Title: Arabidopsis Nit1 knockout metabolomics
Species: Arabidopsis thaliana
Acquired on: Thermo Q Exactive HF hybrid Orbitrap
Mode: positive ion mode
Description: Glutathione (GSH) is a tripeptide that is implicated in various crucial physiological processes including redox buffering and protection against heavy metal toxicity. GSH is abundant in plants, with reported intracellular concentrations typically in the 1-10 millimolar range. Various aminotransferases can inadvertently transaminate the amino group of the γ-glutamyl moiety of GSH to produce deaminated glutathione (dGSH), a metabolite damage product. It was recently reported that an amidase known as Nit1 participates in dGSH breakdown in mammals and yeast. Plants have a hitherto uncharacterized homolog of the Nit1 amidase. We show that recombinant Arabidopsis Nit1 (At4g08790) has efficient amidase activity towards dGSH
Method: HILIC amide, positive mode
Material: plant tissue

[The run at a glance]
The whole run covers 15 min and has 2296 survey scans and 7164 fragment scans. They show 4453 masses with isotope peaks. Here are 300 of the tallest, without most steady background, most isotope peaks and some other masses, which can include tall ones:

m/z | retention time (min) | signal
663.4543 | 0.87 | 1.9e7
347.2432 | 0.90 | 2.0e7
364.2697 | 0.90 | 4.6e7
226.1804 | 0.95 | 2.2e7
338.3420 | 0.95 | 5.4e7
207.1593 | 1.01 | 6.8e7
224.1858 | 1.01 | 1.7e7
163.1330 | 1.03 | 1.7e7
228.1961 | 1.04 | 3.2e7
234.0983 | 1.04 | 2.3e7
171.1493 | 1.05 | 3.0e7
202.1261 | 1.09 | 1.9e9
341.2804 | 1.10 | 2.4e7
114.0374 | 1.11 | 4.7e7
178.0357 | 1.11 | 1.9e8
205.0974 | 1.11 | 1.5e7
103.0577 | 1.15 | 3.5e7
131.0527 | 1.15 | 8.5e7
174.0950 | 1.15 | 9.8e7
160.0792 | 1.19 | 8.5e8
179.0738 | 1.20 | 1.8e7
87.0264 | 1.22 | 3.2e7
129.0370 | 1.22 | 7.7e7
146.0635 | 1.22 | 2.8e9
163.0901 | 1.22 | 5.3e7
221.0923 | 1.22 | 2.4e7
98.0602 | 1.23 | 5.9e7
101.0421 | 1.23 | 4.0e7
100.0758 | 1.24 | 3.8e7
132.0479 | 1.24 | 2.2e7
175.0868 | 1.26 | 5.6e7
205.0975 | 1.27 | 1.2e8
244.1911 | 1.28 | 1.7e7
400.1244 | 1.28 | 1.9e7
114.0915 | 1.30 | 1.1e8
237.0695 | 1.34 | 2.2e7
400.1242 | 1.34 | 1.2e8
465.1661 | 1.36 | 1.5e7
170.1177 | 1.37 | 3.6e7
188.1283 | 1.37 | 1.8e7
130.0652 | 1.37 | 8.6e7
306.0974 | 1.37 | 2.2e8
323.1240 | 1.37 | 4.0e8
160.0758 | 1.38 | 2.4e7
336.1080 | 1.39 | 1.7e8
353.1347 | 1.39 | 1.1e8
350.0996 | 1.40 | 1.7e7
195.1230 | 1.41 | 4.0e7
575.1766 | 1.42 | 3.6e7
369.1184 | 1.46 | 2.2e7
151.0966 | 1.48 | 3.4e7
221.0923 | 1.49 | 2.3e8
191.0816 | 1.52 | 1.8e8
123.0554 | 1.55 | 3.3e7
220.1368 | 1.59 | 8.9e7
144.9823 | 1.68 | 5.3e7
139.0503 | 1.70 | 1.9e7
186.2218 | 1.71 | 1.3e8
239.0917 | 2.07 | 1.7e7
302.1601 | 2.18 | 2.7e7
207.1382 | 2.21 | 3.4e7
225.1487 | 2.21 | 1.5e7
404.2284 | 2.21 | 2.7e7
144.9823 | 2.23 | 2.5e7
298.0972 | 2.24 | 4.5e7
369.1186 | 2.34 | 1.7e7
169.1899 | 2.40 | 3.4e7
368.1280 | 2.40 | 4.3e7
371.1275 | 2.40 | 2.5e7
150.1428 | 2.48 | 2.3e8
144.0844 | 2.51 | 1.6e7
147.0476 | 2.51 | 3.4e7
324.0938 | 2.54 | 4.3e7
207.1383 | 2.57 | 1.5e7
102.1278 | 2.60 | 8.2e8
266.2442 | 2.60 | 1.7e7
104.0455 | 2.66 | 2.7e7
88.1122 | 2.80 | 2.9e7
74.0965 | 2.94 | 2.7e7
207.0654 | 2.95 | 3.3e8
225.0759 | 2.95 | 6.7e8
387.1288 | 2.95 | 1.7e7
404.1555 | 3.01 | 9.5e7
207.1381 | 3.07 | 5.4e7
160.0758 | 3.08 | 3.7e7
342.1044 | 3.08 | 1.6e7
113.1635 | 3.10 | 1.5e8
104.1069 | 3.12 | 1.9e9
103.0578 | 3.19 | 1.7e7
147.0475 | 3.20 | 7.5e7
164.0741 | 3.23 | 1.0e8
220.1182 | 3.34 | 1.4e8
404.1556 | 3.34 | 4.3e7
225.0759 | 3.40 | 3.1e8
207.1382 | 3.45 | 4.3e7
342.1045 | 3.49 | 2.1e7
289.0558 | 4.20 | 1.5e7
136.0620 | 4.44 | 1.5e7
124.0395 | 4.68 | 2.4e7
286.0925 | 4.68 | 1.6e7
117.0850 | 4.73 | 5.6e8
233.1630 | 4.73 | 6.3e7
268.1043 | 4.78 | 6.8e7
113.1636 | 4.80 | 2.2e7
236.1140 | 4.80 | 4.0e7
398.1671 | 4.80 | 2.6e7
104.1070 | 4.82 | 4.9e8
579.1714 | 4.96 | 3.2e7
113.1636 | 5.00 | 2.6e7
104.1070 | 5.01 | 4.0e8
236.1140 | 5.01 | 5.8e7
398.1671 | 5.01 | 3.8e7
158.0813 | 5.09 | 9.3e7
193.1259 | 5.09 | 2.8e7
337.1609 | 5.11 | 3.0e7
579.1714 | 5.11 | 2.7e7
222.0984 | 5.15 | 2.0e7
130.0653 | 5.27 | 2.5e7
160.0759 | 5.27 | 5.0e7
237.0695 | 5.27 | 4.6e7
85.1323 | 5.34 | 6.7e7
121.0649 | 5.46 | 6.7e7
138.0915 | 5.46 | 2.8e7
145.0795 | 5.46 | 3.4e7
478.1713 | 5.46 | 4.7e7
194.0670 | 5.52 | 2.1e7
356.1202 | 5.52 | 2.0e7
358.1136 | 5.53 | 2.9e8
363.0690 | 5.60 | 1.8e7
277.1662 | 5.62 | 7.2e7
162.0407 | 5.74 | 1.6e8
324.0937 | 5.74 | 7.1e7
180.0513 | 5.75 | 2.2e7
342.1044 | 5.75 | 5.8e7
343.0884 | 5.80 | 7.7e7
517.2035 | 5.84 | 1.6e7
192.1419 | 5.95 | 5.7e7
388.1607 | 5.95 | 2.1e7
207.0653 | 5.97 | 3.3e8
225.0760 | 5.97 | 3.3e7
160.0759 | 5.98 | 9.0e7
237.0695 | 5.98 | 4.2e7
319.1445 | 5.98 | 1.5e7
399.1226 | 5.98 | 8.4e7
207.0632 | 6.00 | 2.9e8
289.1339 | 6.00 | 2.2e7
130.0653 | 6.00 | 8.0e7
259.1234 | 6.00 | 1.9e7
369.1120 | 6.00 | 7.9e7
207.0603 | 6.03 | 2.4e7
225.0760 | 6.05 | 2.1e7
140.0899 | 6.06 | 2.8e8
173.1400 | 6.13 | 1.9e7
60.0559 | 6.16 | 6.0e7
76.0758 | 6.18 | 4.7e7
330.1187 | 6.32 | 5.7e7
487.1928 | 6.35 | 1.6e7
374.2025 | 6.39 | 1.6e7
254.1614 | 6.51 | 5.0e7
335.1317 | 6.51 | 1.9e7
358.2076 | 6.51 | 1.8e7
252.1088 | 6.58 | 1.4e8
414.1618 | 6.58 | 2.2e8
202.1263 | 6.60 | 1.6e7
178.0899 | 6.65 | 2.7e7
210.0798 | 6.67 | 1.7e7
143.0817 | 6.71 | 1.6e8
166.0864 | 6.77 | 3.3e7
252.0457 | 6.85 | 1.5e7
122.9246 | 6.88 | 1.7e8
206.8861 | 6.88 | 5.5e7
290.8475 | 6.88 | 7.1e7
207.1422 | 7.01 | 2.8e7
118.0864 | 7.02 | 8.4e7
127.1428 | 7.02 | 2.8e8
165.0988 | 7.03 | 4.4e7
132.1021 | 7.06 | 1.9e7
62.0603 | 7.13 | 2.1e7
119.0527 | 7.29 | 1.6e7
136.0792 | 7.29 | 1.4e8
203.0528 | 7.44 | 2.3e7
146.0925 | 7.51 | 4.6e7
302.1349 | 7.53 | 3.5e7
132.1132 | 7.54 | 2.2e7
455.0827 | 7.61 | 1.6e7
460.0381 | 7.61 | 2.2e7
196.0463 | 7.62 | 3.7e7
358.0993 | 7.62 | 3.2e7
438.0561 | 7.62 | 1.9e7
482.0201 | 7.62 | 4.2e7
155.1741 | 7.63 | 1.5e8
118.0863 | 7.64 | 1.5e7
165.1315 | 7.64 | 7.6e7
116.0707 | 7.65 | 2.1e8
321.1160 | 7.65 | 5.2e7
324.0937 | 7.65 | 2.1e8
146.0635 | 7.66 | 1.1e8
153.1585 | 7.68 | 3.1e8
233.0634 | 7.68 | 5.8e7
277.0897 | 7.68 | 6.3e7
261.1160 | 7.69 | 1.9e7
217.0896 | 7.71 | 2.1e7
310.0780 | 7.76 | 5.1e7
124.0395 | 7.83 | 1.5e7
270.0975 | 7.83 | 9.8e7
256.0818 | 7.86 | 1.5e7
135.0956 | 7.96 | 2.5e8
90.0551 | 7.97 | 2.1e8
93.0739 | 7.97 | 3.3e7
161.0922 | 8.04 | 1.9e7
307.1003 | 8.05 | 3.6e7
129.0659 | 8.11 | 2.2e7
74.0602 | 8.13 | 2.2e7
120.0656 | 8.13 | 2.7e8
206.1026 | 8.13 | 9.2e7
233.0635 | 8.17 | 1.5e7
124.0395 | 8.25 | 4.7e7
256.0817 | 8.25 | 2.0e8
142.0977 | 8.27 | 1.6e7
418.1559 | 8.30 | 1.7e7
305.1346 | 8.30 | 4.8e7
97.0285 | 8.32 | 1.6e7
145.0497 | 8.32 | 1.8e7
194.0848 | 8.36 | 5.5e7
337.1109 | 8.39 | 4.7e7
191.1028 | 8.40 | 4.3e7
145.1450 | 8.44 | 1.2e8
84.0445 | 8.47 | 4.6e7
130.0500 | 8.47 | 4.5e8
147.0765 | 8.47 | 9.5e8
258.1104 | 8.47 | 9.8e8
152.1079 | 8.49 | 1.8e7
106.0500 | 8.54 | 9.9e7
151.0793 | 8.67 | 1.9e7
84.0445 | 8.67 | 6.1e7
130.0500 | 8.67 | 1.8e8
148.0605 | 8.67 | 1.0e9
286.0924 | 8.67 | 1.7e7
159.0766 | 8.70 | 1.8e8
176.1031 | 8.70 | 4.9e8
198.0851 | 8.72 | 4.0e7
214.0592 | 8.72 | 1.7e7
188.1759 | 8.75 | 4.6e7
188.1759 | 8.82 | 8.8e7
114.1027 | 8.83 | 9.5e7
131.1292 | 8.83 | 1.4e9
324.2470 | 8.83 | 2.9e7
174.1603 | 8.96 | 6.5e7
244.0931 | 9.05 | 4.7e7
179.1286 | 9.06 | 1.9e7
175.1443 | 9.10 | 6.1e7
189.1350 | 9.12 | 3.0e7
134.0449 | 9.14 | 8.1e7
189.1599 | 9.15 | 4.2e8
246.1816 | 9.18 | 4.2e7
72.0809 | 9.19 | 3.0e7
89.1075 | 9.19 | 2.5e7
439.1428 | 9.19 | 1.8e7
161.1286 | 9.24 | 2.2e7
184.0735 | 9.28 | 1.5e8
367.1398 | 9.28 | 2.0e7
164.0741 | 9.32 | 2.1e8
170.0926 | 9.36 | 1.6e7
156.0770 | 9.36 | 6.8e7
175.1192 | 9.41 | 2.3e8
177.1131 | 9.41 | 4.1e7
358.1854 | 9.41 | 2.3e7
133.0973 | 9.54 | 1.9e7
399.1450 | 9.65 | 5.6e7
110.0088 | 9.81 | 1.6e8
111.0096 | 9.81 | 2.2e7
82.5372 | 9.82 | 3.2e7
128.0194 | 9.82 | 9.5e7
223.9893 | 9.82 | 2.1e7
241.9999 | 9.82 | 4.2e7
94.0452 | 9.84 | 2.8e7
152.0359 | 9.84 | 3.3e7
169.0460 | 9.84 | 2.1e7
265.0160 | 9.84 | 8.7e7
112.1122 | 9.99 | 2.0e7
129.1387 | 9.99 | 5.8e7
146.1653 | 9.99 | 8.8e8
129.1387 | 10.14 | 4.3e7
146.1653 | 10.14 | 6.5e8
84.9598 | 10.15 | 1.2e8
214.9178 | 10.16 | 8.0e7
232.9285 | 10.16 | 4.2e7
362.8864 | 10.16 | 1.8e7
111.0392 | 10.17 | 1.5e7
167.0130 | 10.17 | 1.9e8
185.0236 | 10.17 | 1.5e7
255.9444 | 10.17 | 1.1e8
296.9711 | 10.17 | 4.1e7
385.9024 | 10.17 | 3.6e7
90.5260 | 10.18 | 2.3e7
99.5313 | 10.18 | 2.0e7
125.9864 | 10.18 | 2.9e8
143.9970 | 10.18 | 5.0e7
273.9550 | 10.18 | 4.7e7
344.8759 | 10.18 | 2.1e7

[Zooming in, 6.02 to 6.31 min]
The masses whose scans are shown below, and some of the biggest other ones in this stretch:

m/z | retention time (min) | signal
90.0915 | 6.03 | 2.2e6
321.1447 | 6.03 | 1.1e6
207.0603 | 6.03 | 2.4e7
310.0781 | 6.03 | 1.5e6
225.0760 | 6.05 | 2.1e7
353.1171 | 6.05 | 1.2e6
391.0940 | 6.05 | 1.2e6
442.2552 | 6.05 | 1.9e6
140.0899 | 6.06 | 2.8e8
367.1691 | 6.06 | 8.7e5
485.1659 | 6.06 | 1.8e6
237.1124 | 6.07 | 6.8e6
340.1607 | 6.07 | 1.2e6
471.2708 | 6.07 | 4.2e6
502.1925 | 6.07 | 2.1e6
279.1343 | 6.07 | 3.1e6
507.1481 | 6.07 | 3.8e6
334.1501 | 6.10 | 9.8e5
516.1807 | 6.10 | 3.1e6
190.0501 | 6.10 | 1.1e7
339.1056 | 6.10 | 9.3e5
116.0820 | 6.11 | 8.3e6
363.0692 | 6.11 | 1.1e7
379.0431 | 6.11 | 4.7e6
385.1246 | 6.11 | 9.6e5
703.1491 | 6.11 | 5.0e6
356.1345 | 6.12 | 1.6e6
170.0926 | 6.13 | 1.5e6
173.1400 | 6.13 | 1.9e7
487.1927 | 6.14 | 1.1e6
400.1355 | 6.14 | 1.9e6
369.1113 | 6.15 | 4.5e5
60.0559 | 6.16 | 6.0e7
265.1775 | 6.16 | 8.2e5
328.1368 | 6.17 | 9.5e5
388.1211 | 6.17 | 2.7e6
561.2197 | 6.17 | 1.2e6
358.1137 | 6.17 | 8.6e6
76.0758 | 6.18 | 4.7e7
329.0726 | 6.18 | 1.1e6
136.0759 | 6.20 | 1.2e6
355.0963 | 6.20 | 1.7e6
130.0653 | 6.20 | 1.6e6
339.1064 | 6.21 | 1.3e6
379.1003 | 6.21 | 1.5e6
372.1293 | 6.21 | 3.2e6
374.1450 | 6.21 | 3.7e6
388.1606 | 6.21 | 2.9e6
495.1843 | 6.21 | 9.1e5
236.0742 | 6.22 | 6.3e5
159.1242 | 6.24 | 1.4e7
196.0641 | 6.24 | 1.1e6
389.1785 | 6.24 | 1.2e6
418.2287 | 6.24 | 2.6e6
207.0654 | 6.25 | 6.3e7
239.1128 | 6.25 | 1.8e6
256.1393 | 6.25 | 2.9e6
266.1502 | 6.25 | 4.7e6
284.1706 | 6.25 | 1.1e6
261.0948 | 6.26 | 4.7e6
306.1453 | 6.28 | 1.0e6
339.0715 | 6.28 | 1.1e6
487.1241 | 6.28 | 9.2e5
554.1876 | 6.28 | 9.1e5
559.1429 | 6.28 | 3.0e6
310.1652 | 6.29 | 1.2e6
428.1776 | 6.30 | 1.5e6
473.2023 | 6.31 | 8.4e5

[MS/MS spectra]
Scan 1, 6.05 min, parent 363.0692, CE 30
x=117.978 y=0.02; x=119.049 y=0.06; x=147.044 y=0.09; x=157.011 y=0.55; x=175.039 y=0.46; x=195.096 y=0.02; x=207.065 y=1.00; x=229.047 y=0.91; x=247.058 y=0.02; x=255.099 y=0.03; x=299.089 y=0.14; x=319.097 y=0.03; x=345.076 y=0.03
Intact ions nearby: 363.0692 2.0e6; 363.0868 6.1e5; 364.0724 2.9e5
Ion formula C15H16NaO9+; adduct and structure open. Confidence 0.99.
Peak formulas, by exact mass:
- m/z 119.049 C8H7O+
- m/z 147.044 C9H7O2+
- m/z 157.011 C4H6NaO5+
- m/z 175.039 C10H7O3+
- m/z 207.065 C11H11O4+
- m/z 229.047 C11H10NaO4+

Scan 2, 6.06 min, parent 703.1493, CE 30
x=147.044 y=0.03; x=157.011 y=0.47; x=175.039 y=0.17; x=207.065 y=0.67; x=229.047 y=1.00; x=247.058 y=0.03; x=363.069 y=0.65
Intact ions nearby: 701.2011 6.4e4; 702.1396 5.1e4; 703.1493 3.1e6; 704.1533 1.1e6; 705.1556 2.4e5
Appears at about the same time as scan 1, and the two masses fit one molecule, C15H16O9, as [M+Na]+ there and [2M+Na]+ here. The ion is then C30H32NaO18+.
Peak formulas, by exact mass:
- m/z 157.011 C4H6NaO5+
- m/z 175.039 C10H7O3+
- m/z 207.065 C11H11O4+
- m/z 229.047 C11H10NaO4+
- m/z 363.069 C15H16NaO9+

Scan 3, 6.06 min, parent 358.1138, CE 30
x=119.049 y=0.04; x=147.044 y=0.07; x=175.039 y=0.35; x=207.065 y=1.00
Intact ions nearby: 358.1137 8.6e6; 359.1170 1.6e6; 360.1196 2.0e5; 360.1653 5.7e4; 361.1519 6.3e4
[M+NH4]+ of C15H16O9; best candidate, uncertain: Sinapoyl malate, COc1cc(C=CC(=O)OC(CC(=O)O)C(=O)O)cc(OC)c1O. Confidence 0.55. Class: Cinnamic acids and derivatives.
Candidates for C15H16O9 [M+NH4]+, with the chance of each:
- 0.55 Sinapoyl malate, COc1cc(C=CC(=O)OC(CC(=O)O)C(=O)O)cc(OC)c1O
- 0.45 something else
Peak formulas, by exact mass:
- m/z 119.049 C8H7O+
- m/z 147.044 C9H7O2+
- m/z 175.039 C10H7O3+
- m/z 207.065 C11H11O4+

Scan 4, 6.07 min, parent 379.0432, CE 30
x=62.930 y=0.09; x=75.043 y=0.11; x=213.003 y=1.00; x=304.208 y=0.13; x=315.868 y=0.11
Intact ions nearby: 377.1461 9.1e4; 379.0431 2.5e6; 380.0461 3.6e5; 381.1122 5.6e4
Comes out with scan 1, and the two masses fit one molecule, C15H16O9, as [M+Na]+ there and [M+K]+ here. [M+K]+ of C15H16O9; best candidate, uncertain: Sinapoyl malate, COc1cc(C=CC(=O)OC(CC(=O)O)C(=O)O)cc(OC)c1O. This ion alone may not settle the call. Confidence 0.52.
Peak formulas, by exact mass:
- m/z 75.043 C3H7O2+
- m/z 213.003 C8H5O7+

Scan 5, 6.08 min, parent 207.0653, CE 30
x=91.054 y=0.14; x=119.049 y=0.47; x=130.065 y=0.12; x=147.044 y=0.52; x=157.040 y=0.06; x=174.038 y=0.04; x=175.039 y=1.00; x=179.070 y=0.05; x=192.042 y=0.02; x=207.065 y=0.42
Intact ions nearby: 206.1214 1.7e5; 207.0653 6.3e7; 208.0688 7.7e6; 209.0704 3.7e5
Ion formula C11H11O4+; adduct and structure open. Confidence 0.97. Class: Cinnamic acids and derivatives. Possibly formed in the source.
Peak formulas, by exact mass:
- m/z 91.054 C7H7+
- m/z 119.049 C8H7O+ loss of C3H4O3
- m/z 147.044 C9H7O2+ loss of C2H4O2
- m/z 175.039 C10H7O3+ loss of CH4O
- m/z 179.070 C10H11O3+ loss of CO
- m/z 207.065 C11H11O4+ precursor

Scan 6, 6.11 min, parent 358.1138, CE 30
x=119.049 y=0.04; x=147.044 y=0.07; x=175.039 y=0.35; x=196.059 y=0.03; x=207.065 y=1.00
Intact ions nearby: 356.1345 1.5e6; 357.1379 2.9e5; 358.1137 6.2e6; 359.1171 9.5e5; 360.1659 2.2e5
Ion formula C15H20NO9+; adduct and structure open. Confidence 0.99.
Peak formulas, by exact mass:
- m/z 119.049 C8H7O+
- m/z 147.044 C9H7O2+
- m/z 175.039 C10H7O3+
- m/z 207.065 C11H11O4+

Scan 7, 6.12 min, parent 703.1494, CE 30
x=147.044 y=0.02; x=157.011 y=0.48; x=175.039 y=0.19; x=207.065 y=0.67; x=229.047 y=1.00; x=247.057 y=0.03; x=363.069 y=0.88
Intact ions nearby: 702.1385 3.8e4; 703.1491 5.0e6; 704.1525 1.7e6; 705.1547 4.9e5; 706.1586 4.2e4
Elutes with scan 4, and together they fit one molecule, C15H16O9, as [M+K]+ there and [2M+Na]+ here. That would make the ion C30H32NaO18+.
Peak formulas, by exact mass:
- m/z 157.011 C4H6NaO5+
- m/z 175.039 C10H7O3+
- m/z 207.065 C11H11O4+
- m/z 229.047 C11H10NaO4+
- m/z 363.069 C15H16NaO9+

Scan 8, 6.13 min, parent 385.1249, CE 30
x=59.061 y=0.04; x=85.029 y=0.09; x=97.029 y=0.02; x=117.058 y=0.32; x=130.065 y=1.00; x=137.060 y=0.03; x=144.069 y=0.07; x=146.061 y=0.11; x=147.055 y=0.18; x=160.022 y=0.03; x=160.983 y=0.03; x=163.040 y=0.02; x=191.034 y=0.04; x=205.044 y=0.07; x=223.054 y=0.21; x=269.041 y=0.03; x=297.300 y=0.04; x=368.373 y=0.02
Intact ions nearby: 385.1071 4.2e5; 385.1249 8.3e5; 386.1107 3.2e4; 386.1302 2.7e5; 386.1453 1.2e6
Ion C17H23N2O6S+, likely [M+H]+ of C17H22N2O6S; structure open. What was isolated is the M+2 isotope of that ion. Confidence 0.71.

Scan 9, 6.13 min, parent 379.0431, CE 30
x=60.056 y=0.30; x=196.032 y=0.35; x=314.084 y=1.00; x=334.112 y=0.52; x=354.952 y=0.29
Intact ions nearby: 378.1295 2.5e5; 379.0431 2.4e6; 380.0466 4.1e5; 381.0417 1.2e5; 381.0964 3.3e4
Comes out with scan 1, and the two masses fit one molecule, C15H16O9, as [M+Na]+ there and [M+K]+ here. So this ion is probably C15H16KO9+.

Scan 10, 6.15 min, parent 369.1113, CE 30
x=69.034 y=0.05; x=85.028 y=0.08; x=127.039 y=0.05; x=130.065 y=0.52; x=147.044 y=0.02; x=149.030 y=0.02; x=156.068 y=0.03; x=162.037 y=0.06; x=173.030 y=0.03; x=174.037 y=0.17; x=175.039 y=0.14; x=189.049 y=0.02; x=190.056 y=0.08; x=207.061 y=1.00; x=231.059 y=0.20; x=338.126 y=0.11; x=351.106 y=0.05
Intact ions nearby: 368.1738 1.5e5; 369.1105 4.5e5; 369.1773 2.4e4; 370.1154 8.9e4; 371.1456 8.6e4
[M+H]+ of C16H20N2O6S, probably 3-Indolylmethyldesulfoglucosinolate, OCC1OC(SC(Cc2c[nH]c3ccccc23)=NO)C(O)C(O)C1O. Confidence 0.76.
Candidates for C16H20N2O6S [M+H]+, with the chance of each:
- 0.76 3-Indolylmethyldesulfoglucosinolate, OCC1OC(SC(Cc2c[nH]c3ccccc23)=NO)C(O)C(O)C1O
- 0.24 something else
Peak formulas, by exact mass:
- m/z 69.034 C4H5O+
- m/z 85.028 C4H5O2+
- m/z 127.039 C6H7O3+
- m/z 130.065 C9H8N+ indolylmethyl (quinolinium)
- m/z 162.037 C9H8NS+
- m/z 174.037 C10H8NS+
- m/z 175.039 C10H7O3+
- m/z 207.061 C6H11N2O6+
- m/z 231.059 C12H11N2OS+

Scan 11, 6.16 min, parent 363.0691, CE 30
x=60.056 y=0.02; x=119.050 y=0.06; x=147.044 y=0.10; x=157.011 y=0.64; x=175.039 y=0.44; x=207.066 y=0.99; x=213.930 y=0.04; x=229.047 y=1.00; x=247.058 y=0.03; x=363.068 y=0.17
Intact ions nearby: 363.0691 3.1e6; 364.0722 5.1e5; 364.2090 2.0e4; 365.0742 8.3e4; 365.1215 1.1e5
Comes out with scan 4, and together they fit one molecule, C15H16O9, as [M+K]+ there and [M+Na]+ here. [M+Na]+ of C15H16O9, probably Sinapoyl malate, COc1cc(C=CC(=O)OC(CC(=O)O)C(=O)O)cc(OC)c1O. Confidence 0.83.
Candidates for C15H16O9 [M+Na]+, with the chance of each:
- 0.83 Sinapoyl malate, COc1cc(C=CC(=O)OC(CC(=O)O)C(=O)O)cc(OC)c1O
- 0.17 something else
Peak formulas, by exact mass:
- m/z 119.050 C8H7O+
- m/z 147.044 C9H7O2+ coumaroyl acylium
- m/z 157.011 C4H6NaO5+
- m/z 175.039 C10H7O3+
- m/z 207.066 C11H11O4+
- m/z 229.047 C11H10NaO4+
- m/z 363.068 C15H16NaO9+ precursor

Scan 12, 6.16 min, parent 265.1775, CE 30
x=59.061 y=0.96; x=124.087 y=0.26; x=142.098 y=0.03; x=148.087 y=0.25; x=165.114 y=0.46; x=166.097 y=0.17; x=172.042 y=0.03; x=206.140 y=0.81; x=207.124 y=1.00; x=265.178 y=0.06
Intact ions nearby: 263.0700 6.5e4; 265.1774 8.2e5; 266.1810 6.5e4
Ranked ion formulas (unconfirmed): C12H21N6O+, score 0.73. The first would be C12H20N6O as [M+H]+. If C12H21N6O+: fragment formulas: 207.124 C10H15N4O+, 206.140 C10H16N5+, 166.097 C8H12N3O+, 165.114 C8H13N4+, 148.087 C8H10N3+, 124.087 C6H10N3+, 59.061 C2H7N2+. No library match.

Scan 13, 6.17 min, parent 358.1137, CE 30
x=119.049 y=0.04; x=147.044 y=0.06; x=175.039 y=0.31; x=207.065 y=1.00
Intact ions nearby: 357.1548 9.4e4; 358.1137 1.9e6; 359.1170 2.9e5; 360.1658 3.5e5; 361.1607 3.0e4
[M+NH4]+ of C15H16O9; best candidate, uncertain: Sinapoyl malate, COc1cc(C=CC(=O)OC(CC(=O)O)C(=O)O)cc(OC)c1O. Confidence 0.55.
Candidates for C15H16O9 [M+NH4]+, with the chance of each:
- 0.55 Sinapoyl malate, COc1cc(C=CC(=O)OC(CC(=O)O)C(=O)O)cc(OC)c1O
- 0.45 something else
Peak formulas, by exact mass:
- m/z 147.044 C9H7O2+
- m/z 175.039 C10H7O3+
- m/z 207.065 C11H11O4+

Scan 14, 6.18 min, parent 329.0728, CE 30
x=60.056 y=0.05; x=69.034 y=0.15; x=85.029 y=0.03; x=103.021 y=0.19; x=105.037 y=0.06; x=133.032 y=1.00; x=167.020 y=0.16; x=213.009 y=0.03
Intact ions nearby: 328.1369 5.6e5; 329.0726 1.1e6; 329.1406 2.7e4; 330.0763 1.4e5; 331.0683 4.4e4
Neutral losses: C6H10O5 to 167.020. Small ions: 69.034 C4H5O+. Ranked ion formulas (unconfirmed): C11H21O7S2+, score 0.31. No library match.

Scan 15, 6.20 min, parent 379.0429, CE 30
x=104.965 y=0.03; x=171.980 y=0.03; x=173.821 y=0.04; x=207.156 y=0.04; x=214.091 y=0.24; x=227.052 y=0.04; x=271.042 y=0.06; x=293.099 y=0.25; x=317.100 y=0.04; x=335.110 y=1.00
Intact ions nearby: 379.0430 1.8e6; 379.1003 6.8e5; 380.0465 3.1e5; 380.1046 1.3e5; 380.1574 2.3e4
Appears at about the same time as scan 11, and together they fit one molecule, C15H16O9, as [M+Na]+ there and [M+K]+ here. That would make the ion C15H16KO9+.

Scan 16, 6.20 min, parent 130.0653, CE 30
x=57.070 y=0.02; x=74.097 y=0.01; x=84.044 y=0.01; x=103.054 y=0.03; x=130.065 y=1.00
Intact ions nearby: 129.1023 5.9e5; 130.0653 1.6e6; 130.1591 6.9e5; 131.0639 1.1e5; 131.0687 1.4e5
Ion formula probably C9H8N+.

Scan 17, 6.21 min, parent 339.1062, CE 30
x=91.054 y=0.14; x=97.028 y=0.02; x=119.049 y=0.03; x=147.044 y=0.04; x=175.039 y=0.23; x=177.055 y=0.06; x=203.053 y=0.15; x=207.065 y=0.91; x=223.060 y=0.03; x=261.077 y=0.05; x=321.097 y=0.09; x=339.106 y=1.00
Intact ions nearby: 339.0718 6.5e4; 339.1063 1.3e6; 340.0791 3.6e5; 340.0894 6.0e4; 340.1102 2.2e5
Neutral losses: H2O to 321.097. Small ions: 91.054 C7H7+. Commonly read as 91.054 (benzyl or tropylium), though other structures fit. Ranked ion formulas (unconfirmed): C14H20NaO8+, score 0.38; C10H20N4O7P+, score 0.15. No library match.

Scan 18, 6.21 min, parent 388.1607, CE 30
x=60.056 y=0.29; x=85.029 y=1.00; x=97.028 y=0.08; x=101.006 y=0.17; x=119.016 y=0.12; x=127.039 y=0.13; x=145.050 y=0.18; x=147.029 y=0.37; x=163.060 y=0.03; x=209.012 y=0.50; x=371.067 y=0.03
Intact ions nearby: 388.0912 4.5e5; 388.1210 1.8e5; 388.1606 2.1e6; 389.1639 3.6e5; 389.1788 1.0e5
Small ions: 147.029 C5H7O5+, 145.050 C6H9O4+, 127.039 C6H7O3+, 97.028 C5H5O2+, 85.029 C4H5O2+. Formula: undetermined. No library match.

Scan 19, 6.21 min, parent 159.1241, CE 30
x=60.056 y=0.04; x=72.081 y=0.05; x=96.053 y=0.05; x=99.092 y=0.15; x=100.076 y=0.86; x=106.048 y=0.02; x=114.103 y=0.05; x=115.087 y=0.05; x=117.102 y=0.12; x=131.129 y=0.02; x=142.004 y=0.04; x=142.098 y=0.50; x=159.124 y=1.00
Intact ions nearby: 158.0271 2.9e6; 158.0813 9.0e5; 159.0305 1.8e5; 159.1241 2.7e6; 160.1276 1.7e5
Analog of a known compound (CCCC(=O)NCCCCN=C(N)N); mass difference -42.0470, -C3H6. Formula C6H14N4O, [M+H]+.
Peak formulas, by exact mass:
- m/z 72.081 C4H10N+ loss of C2H5N3O
- m/z 99.092 C5H11N2+ loss of CH4N2O
- m/z 100.076 C5H10NO+ loss of CH5N3
- m/z 114.103 C5H12N3+ loss of CH3NO
- m/z 115.087 C5H11N2O+ loss of CH4N2
- m/z 117.102 C5H13N2O+ loss of CH2N2
- m/z 142.098 C6H12N3O+ loss of NH3
- m/z 159.124 C6H15N4O+ precursor

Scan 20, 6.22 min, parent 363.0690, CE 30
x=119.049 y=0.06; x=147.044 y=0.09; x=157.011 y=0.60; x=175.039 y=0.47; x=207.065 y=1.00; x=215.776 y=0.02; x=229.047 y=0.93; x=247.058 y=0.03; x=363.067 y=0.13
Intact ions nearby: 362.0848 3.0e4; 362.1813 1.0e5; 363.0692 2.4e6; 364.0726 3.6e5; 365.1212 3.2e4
Appears at about the same time as scan 4, and together they fit one molecule, C15H16O9, as [M+K]+ there and [M+Na]+ here. [M+Na]+ of C15H16O9, probably Sinapoyl malate, COc1cc(C=CC(=O)OC(CC(=O)O)C(=O)O)cc(OC)c1O. Confidence 0.83. Class: Cinnamic acids and derivatives.
Candidates for C15H16O9 [M+Na]+, with the chance of each:
- 0.83 Sinapoyl malate, COc1cc(C=CC(=O)OC(CC(=O)O)C(=O)O)cc(OC)c1O
- 0.17 something else
Peak formulas, by exact mass:
- m/z 119.049 C8H7O+
- m/z 147.044 C9H7O2+ coumaroyl acylium
- m/z 157.011 C4H6NaO5+
- m/z 175.039 C10H7O3+
- m/z 207.065 C11H11O4+
- m/z 229.047 C11H10NaO4+
- m/z 363.067 C15H16NaO9+ precursor

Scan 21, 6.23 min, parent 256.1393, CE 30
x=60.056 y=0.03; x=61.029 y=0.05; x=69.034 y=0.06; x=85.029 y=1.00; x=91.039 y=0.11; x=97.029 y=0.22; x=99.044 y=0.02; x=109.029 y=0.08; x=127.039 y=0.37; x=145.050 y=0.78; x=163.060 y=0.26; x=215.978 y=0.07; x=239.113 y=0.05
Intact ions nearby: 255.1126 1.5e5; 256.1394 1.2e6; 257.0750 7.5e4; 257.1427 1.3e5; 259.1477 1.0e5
[M+NH4]+ of C9H18O7; a weak lead is 2-Hydroxypropyl beta-D-glucopyranoside, CC(O)COC1OC(CO)C(O)C(O)C1O or something close to it. Confidence 0.54.
Candidates for C9H18O7 [M+NH4]+, with the chance of each:
- 0.24 2-Hydroxypropyl beta-D-glucopyranoside, CC(O)COC1OC(CO)C(O)C(O)C1O
- 0.76 something else
Peak formulas, by exact mass:
- m/z 61.029 C2H5O2+
- m/z 69.034 C4H5O+
- m/z 85.029 C4H5O2+
- m/z 91.039 C3H7O3+
- m/z 97.029 C5H5O2+
- m/z 109.029 C6H5O2+
- m/z 127.039 C6H7O3+
- m/z 145.050 C6H9O4+
- m/z 163.060 C6H11O5+
- m/z 239.113 C9H19O7+ loss of NH3

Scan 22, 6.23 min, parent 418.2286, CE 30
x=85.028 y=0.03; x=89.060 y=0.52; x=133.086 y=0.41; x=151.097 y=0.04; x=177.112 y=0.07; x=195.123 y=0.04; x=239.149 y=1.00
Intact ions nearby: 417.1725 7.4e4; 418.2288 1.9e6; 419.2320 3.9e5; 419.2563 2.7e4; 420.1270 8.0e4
Ion C16H36NO11+, likely [M+NH4]+ of C16H32O11; structure open. Confidence 1.00. Class: Organooxygen compounds.
Candidates for C16H32O11 [M+NH4]+, with the chance of each:
- 0.20 OCCOCCOCCOCCOCCOC1OC(CO)C(O)C(O)C1O (in silico)
- 0.80 something else
Peak formulas, by exact mass:
- m/z 89.060 C4H9O2+
- m/z 133.086 C6H13O3+
- m/z 177.112 C8H17O4+
- m/z 239.149 C10H23O6+

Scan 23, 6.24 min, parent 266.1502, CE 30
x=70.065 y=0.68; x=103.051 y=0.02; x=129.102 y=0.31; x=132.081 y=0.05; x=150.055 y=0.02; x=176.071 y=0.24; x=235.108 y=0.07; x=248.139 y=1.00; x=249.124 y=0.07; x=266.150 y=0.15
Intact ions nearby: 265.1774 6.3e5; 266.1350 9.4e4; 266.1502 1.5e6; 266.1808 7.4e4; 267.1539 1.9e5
Ion formula C13H20N3O3+; adduct and structure open. Confidence 0.99.
Peak formulas, by exact mass:
- m/z 70.065 C4H8N+
- m/z 129.102 C6H13N2O+
- m/z 132.081 C9H10N+
- m/z 176.071 C10H10NO2+ loss of C3H10N2O
- m/z 235.108 C12H15N2O3+ loss of CH5N
- m/z 248.139 C13H18N3O2+ loss of H2O
- m/z 249.124 C13H17N2O3+ loss of NH3
- m/z 266.150 C13H20N3O3+ precursor

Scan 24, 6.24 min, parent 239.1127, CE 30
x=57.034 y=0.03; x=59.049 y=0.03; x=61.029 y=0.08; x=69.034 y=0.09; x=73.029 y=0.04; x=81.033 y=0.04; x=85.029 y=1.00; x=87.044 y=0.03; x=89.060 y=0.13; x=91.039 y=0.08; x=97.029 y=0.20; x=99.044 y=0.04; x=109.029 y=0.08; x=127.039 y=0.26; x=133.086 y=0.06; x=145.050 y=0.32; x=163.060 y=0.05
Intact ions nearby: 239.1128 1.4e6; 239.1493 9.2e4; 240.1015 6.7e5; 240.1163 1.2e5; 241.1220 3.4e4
Comes out with scan 21, and together they fit one molecule, C9H18O7, as [M+NH4]+ there and [M+H]+ here. That would make the ion C9H19O7+.
Peak formulas, by exact mass:
- m/z 61.029 C2H5O2+
- m/z 69.034 C4H5O+
- m/z 85.029 C4H5O2+
- m/z 89.060 C4H9O2+
- m/z 91.039 C3H7O3+
- m/z 97.029 C5H5O2+
- m/z 109.029 C6H5O2+
- m/z 127.039 C6H7O3+
- m/z 133.086 C6H13O3+
- m/z 145.050 C6H9O4+
- m/z 163.060 C6H11O5+ loss of C3H8O2

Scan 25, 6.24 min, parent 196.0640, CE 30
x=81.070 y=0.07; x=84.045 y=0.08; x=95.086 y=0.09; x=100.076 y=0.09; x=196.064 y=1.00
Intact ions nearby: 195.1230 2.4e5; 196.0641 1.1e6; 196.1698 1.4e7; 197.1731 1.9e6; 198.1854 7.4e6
Ion formula probably C6H14NO4S+. Confidence 0.88. The spectrum may be mixed.
Peak formulas, by exact mass:
- m/z 81.070 C6H9+
- m/z 84.045 C4H6NO+
- m/z 100.076 C5H10NO+ loss of CH4O3S
- m/z 196.064 C6H14NO4S+ precursor

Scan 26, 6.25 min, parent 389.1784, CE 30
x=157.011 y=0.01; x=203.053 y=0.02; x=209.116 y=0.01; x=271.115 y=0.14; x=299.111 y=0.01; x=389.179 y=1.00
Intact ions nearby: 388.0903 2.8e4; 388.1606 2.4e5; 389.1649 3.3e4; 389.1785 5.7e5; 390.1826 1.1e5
Ion formula probably C16H30NaO9+. Confidence 0.71.
Peak formulas, by exact mass:
- m/z 157.011 C4H6NaO5+
- m/z 203.053 C6H12NaO6+
- m/z 271.115 C11H20NaO6+
- m/z 299.111 C12H20NaO7+ loss of C4H10O2
- m/z 389.179 C16H30NaO9+ precursor

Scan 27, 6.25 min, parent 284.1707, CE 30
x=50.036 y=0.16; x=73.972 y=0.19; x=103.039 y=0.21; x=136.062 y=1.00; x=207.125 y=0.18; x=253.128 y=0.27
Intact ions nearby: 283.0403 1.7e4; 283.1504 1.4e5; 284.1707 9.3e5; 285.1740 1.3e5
Neutral losses: CH5N to 253.128. Small ions: 136.062 C5H6N5+. Commonly read as 136.062 (protonated adenine), though other structures fit. Formula: undetermined. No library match.

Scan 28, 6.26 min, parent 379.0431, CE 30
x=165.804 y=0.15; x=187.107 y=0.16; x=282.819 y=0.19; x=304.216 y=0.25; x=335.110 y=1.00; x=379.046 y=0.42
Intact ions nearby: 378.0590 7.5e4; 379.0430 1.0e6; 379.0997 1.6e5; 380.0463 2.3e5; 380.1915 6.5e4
Appears at about the same time as scan 11, and together they fit one molecule, C15H16O9, as [M+Na]+ there and [M+K]+ here. So this ion is probably C15H16KO9+.

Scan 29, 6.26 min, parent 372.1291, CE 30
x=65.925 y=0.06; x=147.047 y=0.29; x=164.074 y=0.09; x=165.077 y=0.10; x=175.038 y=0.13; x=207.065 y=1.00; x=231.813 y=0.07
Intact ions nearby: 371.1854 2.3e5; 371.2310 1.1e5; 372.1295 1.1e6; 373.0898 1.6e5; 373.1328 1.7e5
Ion formula probably C16H22NO9+. A better scan would help confirm this. Confidence 0.88.
Peak formulas, by exact mass:
- m/z 165.077 C6H13O5+
- m/z 175.038 C10H7O3+
- m/z 207.065 C11H11O4+

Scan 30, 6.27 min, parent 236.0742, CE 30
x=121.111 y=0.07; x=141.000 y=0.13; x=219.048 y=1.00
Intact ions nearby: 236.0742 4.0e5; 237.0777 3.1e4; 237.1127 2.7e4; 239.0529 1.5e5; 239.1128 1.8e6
Ion formula probably C12H14NO2S+. Confidence 0.89.
Peak formulas, by exact mass:
- m/z 141.000 C6H5O2S+ loss of C6H9N
- m/z 219.048 C12H11O2S+ loss of NH3

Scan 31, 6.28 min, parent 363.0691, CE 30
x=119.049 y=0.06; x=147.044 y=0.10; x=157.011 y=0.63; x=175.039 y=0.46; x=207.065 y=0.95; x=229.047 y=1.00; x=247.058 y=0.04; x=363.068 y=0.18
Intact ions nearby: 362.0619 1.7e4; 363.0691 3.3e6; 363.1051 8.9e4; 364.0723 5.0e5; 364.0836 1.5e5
This mass peaks at the same time as that of scan 4, and the two masses fit one molecule, C15H16O9, as [M+K]+ there and [M+Na]+ here. [M+Na]+ of C15H16O9, probably Sinapoyl malate, COc1cc(C=CC(=O)OC(CC(=O)O)C(=O)O)cc(OC)c1O. Confidence 0.83.
Candidates for C15H16O9 [M+Na]+, with the chance of each:
- 0.83 Sinapoyl malate, COc1cc(C=CC(=O)OC(CC(=O)O)C(=O)O)cc(OC)c1O
- 0.17 something else
Peak formulas, by exact mass:
- m/z 119.049 C8H7O+
- m/z 147.044 C9H7O2+ coumaroyl acylium
- m/z 157.011 C4H6NaO5+
- m/z 175.039 C10H7O3+
- m/z 207.065 C11H11O4+
- m/z 229.047 C11H10NaO4+
- m/z 247.058 C11H12NaO5+
- m/z 363.068 C15H16NaO9+ precursor

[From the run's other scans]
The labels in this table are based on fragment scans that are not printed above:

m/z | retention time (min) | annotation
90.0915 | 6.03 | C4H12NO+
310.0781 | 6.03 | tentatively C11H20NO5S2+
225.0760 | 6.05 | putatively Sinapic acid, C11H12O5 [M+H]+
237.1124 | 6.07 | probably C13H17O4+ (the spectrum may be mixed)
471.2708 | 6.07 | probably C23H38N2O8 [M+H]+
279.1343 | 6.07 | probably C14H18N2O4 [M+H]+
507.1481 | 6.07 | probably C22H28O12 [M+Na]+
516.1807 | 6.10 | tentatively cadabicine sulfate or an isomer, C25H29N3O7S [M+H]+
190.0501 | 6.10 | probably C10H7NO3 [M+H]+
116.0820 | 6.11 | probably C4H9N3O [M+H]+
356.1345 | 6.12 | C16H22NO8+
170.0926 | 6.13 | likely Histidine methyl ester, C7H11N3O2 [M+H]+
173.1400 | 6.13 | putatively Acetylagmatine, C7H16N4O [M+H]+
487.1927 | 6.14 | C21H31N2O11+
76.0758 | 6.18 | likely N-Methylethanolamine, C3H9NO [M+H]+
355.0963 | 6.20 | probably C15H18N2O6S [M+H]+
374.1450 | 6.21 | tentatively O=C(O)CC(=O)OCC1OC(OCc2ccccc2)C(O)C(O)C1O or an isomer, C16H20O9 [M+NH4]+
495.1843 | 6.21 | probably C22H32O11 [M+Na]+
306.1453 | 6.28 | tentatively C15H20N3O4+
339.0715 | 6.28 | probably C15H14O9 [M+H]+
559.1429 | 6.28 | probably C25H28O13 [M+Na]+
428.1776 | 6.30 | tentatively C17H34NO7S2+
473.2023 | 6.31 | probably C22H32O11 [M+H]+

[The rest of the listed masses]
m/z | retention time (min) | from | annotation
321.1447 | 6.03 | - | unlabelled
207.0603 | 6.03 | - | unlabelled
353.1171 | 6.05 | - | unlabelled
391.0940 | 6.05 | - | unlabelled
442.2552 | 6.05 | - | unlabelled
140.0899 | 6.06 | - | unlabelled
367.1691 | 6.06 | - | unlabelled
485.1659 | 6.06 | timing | probably [M+H]+ of the molecule that gives 507.1481 (C22H28O12)
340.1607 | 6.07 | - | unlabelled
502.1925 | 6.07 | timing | probably [M+NH4]+ of the molecule that gives 507.1481 (C22H28O12)
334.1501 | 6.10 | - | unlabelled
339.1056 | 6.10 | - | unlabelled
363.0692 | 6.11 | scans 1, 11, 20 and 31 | likely Sinapoyl malate, C15H16O9 [M+Na]+
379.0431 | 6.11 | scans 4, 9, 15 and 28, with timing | probably [M+K]+ of the molecule that gives 363.0692 (likely Sinapoyl malate)
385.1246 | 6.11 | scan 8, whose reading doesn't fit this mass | unlabelled
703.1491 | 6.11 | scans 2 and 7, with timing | probably [2M+Na]+ of the molecule that gives 363.0692 (likely Sinapoyl malate)
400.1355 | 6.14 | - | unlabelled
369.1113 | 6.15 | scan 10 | likely 3-Indolylmethyldesulfoglucosinolate, C16H20N2O6S [M+H]+
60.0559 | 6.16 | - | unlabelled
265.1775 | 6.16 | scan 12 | unlabelled
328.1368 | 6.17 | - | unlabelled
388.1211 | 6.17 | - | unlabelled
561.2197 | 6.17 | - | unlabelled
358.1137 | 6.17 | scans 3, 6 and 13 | tentatively Sinapoyl malate, C15H16O9 [M+NH4]+
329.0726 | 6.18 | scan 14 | unlabelled
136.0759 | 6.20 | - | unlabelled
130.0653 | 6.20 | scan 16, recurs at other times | tentatively C9H8N+ (perhaps background, or a peak's tail)
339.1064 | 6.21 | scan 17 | unlabelled
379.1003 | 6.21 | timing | probably [M+Na]+ of the molecule that gives 374.1450 (tentatively O=C(O)CC(=O)OCC1OC(OCc2ccccc2)C(O)C(O)C1O or an isomer)
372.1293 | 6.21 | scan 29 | tentatively C16H22NO9+
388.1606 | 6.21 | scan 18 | unlabelled
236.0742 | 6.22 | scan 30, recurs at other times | tentatively C12H14NO2S+ (perhaps background, or a peak's tail)
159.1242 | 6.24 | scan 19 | probably C6H14N4O [M+H]+
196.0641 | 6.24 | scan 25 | tentatively C6H14NO4S+ (the spectrum may be mixed)
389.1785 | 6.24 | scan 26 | tentatively C16H30NaO9+
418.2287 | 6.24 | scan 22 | probably C16H32O11 [M+NH4]+
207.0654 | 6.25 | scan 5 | C11H11O4+
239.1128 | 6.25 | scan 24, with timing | probably [M+H]+ of the molecule that gives 256.1393 (tentatively 2-Hydroxypropyl beta-D-glucopyranoside or an isomer)
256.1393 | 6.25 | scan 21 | tentatively 2-Hydroxypropyl beta-D-glucopyranoside or an isomer, C9H18O7 [M+NH4]+
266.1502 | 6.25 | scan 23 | C13H20N3O3+
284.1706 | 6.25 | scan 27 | unlabelled
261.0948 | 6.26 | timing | probably [M+Na]+ of the molecule that gives 256.1393 (tentatively 2-Hydroxypropyl beta-D-glucopyranoside or an isomer)
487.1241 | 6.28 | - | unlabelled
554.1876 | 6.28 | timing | probably [M+NH4]+ of the molecule that gives 559.1429 (C25H28O13)
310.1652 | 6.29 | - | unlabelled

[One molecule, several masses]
- At 6.07 min, 3 masses probably come from one molecule, C22H28O12: 507.1481 [M+Na]+, 485.1659 [M+H]+ and 502.1925 [M+NH4]+.
- At 6.11 min, 3 masses probably come from one molecule, likely Sinapoyl malate (C15H16O9): 363.0692 [M+Na]+, 379.0431 [M+K]+ and 703.1491 [2M+Na]+.
- At 6.21 min, 2 masses probably come from one molecule, tentatively O=C(O)CC(=O)OCC1OC(OCc2ccccc2)C(O)C(O)C1O or an isomer (C16H20O9): 374.1450 [M+NH4]+ and 379.1003 [M+Na]+.
- At 6.25 min, 3 masses probably come from one molecule, tentatively 2-Hydroxypropyl beta-D-glucopyranoside or an isomer (C9H18O7): 256.1393 [M+NH4]+, 239.1128 [M+H]+ and 261.0948 [M+Na]+.
- At 6.28 min, 2 masses probably come from one molecule, C25H28O13: 559.1429 [M+Na]+ and 554.1876 [M+NH4]+.